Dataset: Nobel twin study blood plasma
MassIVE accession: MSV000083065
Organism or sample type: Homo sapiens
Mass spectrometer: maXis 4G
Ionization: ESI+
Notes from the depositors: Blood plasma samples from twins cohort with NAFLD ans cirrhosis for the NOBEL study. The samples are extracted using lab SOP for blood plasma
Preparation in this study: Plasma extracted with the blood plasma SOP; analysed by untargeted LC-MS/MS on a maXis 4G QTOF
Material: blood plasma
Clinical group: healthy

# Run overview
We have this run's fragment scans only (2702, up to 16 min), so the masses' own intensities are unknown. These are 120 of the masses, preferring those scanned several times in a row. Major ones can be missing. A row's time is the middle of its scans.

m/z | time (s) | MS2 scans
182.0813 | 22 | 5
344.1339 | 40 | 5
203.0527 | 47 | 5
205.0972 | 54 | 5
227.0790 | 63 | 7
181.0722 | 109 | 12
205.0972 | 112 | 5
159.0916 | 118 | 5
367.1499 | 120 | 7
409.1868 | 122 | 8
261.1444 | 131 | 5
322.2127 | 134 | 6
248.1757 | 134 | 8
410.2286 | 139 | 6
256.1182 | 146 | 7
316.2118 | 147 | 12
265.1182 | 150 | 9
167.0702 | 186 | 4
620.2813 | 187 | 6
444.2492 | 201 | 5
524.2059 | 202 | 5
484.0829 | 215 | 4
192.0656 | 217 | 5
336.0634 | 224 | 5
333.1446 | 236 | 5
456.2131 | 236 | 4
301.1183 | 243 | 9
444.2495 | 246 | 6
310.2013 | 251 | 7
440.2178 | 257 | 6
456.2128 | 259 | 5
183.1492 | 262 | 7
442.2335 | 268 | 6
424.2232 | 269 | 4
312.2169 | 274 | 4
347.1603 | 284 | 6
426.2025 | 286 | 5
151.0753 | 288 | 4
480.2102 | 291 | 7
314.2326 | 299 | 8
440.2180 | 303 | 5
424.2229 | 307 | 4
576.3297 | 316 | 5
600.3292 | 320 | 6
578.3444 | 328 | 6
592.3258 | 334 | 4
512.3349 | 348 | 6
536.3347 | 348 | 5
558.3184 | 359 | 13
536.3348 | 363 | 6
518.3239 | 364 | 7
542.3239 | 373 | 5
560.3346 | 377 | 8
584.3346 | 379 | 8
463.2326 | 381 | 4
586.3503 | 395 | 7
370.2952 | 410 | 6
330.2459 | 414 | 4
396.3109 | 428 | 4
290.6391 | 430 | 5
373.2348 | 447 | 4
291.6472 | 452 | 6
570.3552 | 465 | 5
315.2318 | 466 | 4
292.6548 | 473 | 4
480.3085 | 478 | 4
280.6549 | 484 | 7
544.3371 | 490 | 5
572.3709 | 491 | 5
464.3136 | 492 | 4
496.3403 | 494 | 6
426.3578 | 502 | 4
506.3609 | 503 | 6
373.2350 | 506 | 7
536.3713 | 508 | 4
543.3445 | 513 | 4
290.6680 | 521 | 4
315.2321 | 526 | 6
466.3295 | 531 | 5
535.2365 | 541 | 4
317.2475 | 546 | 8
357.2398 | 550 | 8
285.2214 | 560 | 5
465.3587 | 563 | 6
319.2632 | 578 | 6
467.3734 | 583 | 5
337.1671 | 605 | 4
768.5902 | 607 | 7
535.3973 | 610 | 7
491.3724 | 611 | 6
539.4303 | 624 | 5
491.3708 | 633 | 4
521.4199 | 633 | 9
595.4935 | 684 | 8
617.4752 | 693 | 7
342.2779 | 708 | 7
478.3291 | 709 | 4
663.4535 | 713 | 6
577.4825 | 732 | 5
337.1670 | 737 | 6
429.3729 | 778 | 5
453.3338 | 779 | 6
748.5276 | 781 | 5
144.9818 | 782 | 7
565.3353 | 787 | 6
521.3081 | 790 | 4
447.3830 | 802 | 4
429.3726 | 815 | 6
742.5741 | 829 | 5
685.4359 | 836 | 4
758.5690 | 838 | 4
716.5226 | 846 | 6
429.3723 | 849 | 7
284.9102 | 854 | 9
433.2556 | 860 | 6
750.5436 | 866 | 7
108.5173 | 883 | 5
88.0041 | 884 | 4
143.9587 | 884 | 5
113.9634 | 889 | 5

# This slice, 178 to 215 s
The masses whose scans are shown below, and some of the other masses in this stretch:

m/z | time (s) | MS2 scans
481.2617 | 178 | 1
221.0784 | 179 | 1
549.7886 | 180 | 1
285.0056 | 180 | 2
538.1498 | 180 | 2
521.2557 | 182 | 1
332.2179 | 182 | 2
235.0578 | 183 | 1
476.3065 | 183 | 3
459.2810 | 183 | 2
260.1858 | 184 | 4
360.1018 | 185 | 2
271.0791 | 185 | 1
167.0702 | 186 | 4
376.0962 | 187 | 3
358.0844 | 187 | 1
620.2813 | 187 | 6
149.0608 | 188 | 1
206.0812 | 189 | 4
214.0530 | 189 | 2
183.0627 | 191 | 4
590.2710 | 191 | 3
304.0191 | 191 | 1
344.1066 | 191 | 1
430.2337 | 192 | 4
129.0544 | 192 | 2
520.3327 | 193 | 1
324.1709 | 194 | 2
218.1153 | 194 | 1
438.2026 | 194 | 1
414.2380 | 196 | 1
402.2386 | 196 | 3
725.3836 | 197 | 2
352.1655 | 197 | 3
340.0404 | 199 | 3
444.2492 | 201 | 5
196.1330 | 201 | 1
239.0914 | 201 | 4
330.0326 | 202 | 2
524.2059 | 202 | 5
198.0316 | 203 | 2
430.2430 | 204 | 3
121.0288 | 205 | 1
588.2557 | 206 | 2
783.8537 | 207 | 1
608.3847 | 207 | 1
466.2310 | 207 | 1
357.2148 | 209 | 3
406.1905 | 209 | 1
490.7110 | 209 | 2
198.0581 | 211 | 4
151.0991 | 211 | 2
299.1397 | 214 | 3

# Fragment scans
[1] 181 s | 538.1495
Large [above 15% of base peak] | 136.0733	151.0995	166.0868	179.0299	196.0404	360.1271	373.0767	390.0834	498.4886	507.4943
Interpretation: [M+H]+ of C23H27N3O10S; a weak lead is COc1ccc2nc(S(=O)Cc3ncc(COC4OC(C(=O)O)C(O)C(O)C4O)c(OC)c3C)[nH]c2c1 or something close to it. A better scan would help confirm this. Confidence 0.68.
Possible structures for C23H27N3O10S [M+H]+ (probability):
COc1ccc2nc(S(=O)Cc3ncc(COC4OC(C(=O)O)C(O)C(O)C4O)c(OC)c3C)[nH]c2c1, p=37%
other, p=63%

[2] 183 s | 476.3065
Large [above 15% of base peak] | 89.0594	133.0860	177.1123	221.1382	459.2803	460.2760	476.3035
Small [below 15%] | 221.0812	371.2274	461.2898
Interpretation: Fragments: 459.2803 C20H43O11+, 89.0594 C4H9O2+. [M+NH4]+ of C20H42O11, probably decaethylene glycol, OCCOCCOCCOCCOCCOCCOCCOCCOCCOCCO. Confidence 0.82.
Possible structures for C20H42O11 [M+NH4]+ (probability):
decaethylene glycol, OCCOCCOCCOCCOCCOCCOCCOCCOCCOCCO, p=82%
other, p=18%

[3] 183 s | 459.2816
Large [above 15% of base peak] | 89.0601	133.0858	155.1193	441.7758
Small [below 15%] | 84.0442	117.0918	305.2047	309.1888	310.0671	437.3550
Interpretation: Appears at about the same time as scan 2, and the two masses fit one molecule, C20H42O11, as [M+NH4]+ there and [M+H]+ here. Going by this scan only: Low-mass fragments fit 133.0858 C6H13O3+, 84.0442 C4H6NO+.

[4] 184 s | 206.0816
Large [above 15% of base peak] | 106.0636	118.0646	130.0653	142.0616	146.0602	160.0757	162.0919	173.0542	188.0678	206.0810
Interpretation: Composition C11H12NO3+; not identified further. A better scan would help confirm this.

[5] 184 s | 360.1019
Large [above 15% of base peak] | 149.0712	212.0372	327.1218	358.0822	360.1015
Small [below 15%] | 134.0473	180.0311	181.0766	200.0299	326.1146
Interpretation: Composition C17H18N3O4S+; not identified further. A better scan would help confirm this.

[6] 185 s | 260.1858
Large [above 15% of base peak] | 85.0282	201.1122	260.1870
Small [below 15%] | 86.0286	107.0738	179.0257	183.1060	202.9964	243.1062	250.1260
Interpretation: Tentative formulas, best first: C13H26NO4+ 0.32. Precursor loses C3H9N to 201.1122. Low-mass fragments fit 85.0282 C4H5O2+.

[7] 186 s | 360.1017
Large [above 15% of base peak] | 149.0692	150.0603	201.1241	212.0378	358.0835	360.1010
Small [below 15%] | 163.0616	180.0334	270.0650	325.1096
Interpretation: Composition C17H18N3O4S+; not identified further. A better scan would help confirm this.

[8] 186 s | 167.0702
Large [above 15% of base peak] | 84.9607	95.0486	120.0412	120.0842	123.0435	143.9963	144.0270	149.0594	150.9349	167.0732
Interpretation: Assigned product ions: 149.0594 C9H9O2+, 123.0435 C7H7O2+, 95.0486 C6H7O+. C9H11O3+; most likely C9H10O3 as [M+H]+. No structure assigned. Much of the strong signal is not assigned to this ion.

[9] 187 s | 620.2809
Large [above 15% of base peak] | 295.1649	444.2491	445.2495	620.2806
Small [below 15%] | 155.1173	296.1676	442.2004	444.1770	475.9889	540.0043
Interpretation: Precursor loses C6H8O6 to 444.2491. Low-mass fragments fit 155.1173 C8H15N2O+.

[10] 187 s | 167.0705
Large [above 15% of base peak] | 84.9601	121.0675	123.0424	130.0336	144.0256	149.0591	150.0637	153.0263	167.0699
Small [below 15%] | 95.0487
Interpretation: Fragments: 149.0591 C9H9O2+, 95.0487 C6H7O+. Best ion formula, uncertain: C9H11O3+. Much of the strong signal is not assigned to this ion.

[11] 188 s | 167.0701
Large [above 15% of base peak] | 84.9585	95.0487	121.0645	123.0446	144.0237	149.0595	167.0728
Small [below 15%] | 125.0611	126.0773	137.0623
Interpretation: Composition C9H11O3+; not identified further. A better scan would help confirm this. Confidence 0.98.
Possible structures for C9H10O3 [M+H]+ (probability):
Paeonol, COc1ccc(C(C)=O)c(O)c1, p=6%
3,4-Dihydroxyphenylacetone, CC(=O)Cc1ccc(O)c(O)c1, p=4%
3-(2-hydroxyprop-2-enyl)benzene-1,2-diol, C=C(O)Cc1cccc(O)c1O, p=3%
other, p=87%

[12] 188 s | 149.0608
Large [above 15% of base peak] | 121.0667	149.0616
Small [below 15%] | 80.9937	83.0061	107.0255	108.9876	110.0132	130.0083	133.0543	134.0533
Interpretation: Precursor loses CO to 121.0667.

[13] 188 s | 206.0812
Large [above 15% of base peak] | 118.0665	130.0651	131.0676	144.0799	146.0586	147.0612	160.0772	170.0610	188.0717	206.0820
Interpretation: Composition C11H12NO3+; not identified further. A better scan would help confirm this.

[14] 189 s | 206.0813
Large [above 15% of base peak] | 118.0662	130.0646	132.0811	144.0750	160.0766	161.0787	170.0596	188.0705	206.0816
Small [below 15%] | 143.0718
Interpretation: [M+H]+ of C11H11NO3, probably Indolelactic acid, O=C(O)C(O)Cc1c[nH]c2ccccc12. Confidence 0.83. Class: Indoles and derivatives. A better scan would help confirm this.
Possible structures for C11H11NO3 [M+H]+ (probability):
Indolelactic acid, O=C(O)C(O)Cc1c[nH]c2ccccc12, p=83%
other, p=17%

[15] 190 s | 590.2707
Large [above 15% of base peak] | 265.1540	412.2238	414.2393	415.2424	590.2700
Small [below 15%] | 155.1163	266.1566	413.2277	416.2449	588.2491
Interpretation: [M+H]+ of C29H39N3O10; a weak lead is Cc1cccc(C)c1NC(=O)CN1CCN(CC(O)COc2ccccc2OC2OC(C(=O)O)C(O)C(O)C2O)CC1 or something close to it. Confidence 0.60.

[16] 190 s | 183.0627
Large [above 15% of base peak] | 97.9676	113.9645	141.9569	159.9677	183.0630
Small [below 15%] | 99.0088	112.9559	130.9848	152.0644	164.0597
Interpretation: Reads as inorganic or metal-containing ion. A better scan would help confirm this. Confidence 0.78.

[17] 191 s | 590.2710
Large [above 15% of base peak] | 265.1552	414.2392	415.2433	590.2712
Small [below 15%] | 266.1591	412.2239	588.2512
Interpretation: [M+H]+ of C29H39N3O10; a weak lead is Cc1cccc(C)c1NC(=O)CN1CCN(CC(O)COc2ccccc2OC2OC(C(=O)O)C(O)C(O)C2O)CC1 or something close to it. Confidence 0.61.

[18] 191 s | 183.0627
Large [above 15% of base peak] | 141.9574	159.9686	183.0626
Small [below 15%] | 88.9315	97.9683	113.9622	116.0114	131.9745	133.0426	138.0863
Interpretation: Reads as inorganic or metal-containing ion. A better scan would help confirm this. Confidence 0.78.

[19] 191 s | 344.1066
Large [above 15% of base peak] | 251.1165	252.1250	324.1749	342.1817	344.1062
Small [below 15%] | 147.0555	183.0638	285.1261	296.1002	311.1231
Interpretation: Best ion formula, uncertain: C17H18N3O3S+. A better scan would help confirm this.

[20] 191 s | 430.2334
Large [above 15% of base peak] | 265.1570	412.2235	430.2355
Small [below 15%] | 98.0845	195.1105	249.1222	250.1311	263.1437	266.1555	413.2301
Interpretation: Unassigned.

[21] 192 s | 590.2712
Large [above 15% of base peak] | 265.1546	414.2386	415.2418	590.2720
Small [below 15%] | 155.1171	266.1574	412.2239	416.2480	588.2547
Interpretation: Assigned product ions: 414.2386 C23H32N3O4+, 265.1546 C14H21N2O3+. [M+H]+ of C29H39N3O10; a weak lead is Cc1cccc(C)c1NC(=O)CN1CCN(CC(O)COc2ccccc2OC2OC(C(=O)O)C(O)C(O)C2O)CC1 or something close to it. Confidence 0.61.

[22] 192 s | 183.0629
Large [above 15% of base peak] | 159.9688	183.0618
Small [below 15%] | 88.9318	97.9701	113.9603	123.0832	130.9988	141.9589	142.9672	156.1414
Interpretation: Reads as inorganic or metal-containing ion. A better scan would help confirm this. Confidence 0.78.

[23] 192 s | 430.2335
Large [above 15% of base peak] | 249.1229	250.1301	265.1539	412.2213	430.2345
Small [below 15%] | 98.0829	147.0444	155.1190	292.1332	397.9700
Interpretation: Fragment formulas: 412.2213 C23H30N3O4+, 265.1539 C14H21N2O3+, 249.1229 C13H17N2O3+, 147.0444 C9H7O2+. Best ion formula, uncertain: C23H32N3O5+. Confidence 0.79.

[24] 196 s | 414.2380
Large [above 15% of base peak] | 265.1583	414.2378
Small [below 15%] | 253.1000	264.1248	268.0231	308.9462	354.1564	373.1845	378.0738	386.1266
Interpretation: Not annotated.

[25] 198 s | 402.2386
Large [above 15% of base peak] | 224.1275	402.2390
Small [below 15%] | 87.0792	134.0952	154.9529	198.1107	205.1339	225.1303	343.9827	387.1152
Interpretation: C22H32N3O4+; most likely C22H31N3O4 as [M+H]+. No structure assigned. A better scan would help confirm this. Confidence 0.92.
Possible structures for C22H31N3O4 [M+H]+ (probability):
COc1ccccc1OCC(O)CNCCNCC(=O)Nc1c(C)cccc1C (in silico), p=15%
other, p=85%

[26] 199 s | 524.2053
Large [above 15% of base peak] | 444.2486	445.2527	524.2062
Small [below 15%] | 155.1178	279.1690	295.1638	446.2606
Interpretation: Fragment formulas: 444.2486 C24H34N3O5+, 295.1638 C15H23N2O4+, 155.1178 C8H15N2O+. [M+H]+ of C24H33N3O8S; a weak lead is COc1cccc(OS(=O)(=O)O)c1OCC(O)CN1CCN(CC(=O)Nc2c(C)cccc2C)CC1 or something close to it. Confidence 0.52.
Possible structures for C24H33N3O8S [M+H]+ (probability):
COc1cccc(OS(=O)(=O)O)c1OCC(O)CN1CCN(CC(=O)Nc2c(C)cccc2C)CC1, p=8%
COc1cc(OS(=O)(=O)O)ccc1OCC(O)CN1CCN(CC(=O)Nc2c(C)cccc2C)CC1, p=7%
COc1ccc(OS(=O)(=O)O)cc1OCC(O)CN1CCN(CC(=O)Nc2c(C)cccc2C)CC1, p=5%
COc1ccc(O)c(OCC(CN2CCN(CC(=O)Nc3c(C)cccc3C)CC2)OS(=O)(=O)O)c1 (in silico), p=3%
other, p=77%

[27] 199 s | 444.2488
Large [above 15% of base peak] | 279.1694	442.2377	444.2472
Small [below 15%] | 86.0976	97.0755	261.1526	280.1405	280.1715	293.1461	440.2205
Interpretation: Best ion formula, uncertain: C24H34N3O5+. A better scan would help confirm this.

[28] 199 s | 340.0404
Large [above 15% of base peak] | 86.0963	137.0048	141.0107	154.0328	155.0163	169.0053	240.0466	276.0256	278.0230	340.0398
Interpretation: Assigned ions: 155.0163 C7H7O2S+, 137.0048 C7H5OS+. Best ion formula, uncertain: C15H15ClNO4S+. Confidence 0.65.

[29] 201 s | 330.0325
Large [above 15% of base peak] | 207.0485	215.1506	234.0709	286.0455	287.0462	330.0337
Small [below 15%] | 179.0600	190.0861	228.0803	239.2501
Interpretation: Composition C15H14ClNNaO2S+; not identified further. Another ion of the same compound would help confirm this.

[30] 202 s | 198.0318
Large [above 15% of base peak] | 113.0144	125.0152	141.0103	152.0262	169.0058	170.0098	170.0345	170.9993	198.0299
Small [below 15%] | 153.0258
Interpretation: Assigned ions: 152.0262 C8H7ClN+, 141.0103 C7H6ClO+. Best ion formula, uncertain: C9H9ClNO2+. Confidence 0.69.

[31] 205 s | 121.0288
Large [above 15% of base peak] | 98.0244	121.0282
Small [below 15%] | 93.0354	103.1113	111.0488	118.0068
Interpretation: Best ion formula, uncertain: C7H5O2+. May be an in-source fragment.

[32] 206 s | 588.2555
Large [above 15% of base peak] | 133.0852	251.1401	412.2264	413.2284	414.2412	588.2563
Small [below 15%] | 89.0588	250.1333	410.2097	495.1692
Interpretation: Low-mass fragments fit 133.0852 C6H13O3+.

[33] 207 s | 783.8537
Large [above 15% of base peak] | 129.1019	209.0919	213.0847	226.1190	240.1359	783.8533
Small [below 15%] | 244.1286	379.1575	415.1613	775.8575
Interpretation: Low-mass fragments fit 129.1019 C6H13N2O+.

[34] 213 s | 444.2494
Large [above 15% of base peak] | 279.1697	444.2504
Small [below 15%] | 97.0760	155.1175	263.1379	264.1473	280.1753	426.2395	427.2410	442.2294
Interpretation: Peaks explained: 279.1697 C15H23N2O3+, 263.1379 C14H19N2O3+, 155.1175 C8H15N2O+, 97.0760 C5H9N2+. C24H34N3O5+; most likely C24H33N3O5 as [M+H]+. No structure assigned. Confidence 0.90.
Possible structures for C24H33N3O5 [M+H]+ (probability):
COc1ccccc1OCC(O)CN1CCN(CC(=O)Nc2c(C)cccc2CO)CC1, p=48%
COc1ccccc1OCC(O)CN1CCN(CC(=O)Nc2c(C)ccc(O)c2C)CC1, p=3%
other, p=49%

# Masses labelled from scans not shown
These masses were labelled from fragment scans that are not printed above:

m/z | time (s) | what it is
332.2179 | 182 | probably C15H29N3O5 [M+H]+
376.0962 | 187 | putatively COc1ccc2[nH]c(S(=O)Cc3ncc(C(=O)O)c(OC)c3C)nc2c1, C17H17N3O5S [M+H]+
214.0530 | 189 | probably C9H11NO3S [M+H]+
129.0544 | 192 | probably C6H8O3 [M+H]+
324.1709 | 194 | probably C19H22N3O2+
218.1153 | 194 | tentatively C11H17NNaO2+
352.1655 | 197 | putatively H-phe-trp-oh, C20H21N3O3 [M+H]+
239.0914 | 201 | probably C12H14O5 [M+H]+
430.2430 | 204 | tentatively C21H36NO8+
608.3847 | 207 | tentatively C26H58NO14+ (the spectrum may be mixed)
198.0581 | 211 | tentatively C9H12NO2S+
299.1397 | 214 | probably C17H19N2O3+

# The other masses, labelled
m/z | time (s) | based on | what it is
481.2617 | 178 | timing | probably [M+Na]+ of the molecule that gives 476.3065 (likely decaethylene glycol), usually a lab contaminant
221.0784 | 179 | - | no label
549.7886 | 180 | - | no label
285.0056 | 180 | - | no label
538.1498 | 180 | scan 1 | tentatively COc1ccc2nc(S(=O)Cc3ncc(COC4OC(C(=O)O)C(O)C(O)C4O)c(OC)c3C)[nH]c2c1 or an isomer, C23H27N3O10S [M+H]+
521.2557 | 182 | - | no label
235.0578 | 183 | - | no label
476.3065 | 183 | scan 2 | likely decaethylene glycol, C20H42O11 [M+NH4]+, usually a lab contaminant
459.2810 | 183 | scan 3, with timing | probably [M+H]+ of the molecule that gives 476.3065 (likely decaethylene glycol), usually a lab contaminant
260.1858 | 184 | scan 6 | no label
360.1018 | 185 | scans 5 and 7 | probably C17H18N3O4S+
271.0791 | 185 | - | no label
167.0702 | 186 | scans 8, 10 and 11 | probably C9H10O3 [M+H]+ (the spectrum may be mixed)
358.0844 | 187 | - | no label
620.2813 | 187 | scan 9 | no label
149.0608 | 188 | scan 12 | no label
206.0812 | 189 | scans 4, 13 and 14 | likely Indolelactic acid, C11H11NO3 [M+H]+
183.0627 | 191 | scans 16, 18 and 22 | probably an inorganic or metal-containing ion
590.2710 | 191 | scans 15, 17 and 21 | tentatively Cc1cccc(C)c1NC(=O)CN1CCN(CC(O)COc2ccccc2OC2OC(C(=O)O)C(O)C(O)C2O)CC1 or an isomer, C29H39N3O10 [M+H]+
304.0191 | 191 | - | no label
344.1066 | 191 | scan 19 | tentatively C17H18N3O3S+
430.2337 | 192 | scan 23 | tentatively C23H32N3O5+
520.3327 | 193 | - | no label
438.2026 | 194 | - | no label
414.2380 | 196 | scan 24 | no label
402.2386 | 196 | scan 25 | probably C22H31N3O4 [M+H]+
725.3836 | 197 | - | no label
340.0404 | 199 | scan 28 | tentatively C15H15ClNO4S+
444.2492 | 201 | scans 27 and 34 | probably C24H33N3O5 [M+H]+
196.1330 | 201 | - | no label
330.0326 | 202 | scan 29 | probably C15H14ClNNaO2S+
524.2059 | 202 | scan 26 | tentatively COc1cccc(OS(=O)(=O)O)c1OCC(O)CN1CCN(CC(=O)Nc2c(C)cccc2C)CC1 or an isomer, C24H33N3O8S [M+H]+
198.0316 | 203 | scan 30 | tentatively C9H9ClNO2+
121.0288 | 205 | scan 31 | tentatively C7H5O2+
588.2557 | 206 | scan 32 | no label
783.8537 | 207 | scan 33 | no label
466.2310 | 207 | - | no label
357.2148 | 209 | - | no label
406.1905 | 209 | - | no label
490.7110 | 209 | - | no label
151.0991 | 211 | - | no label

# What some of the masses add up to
- At 183 s, 3 masses probably come from one molecule, likely decaethylene glycol (C20H42O11), usually a lab contaminant: 476.3065 [M+NH4]+, 459.2810 [M+H]+ and 481.2617 [M+Na]+.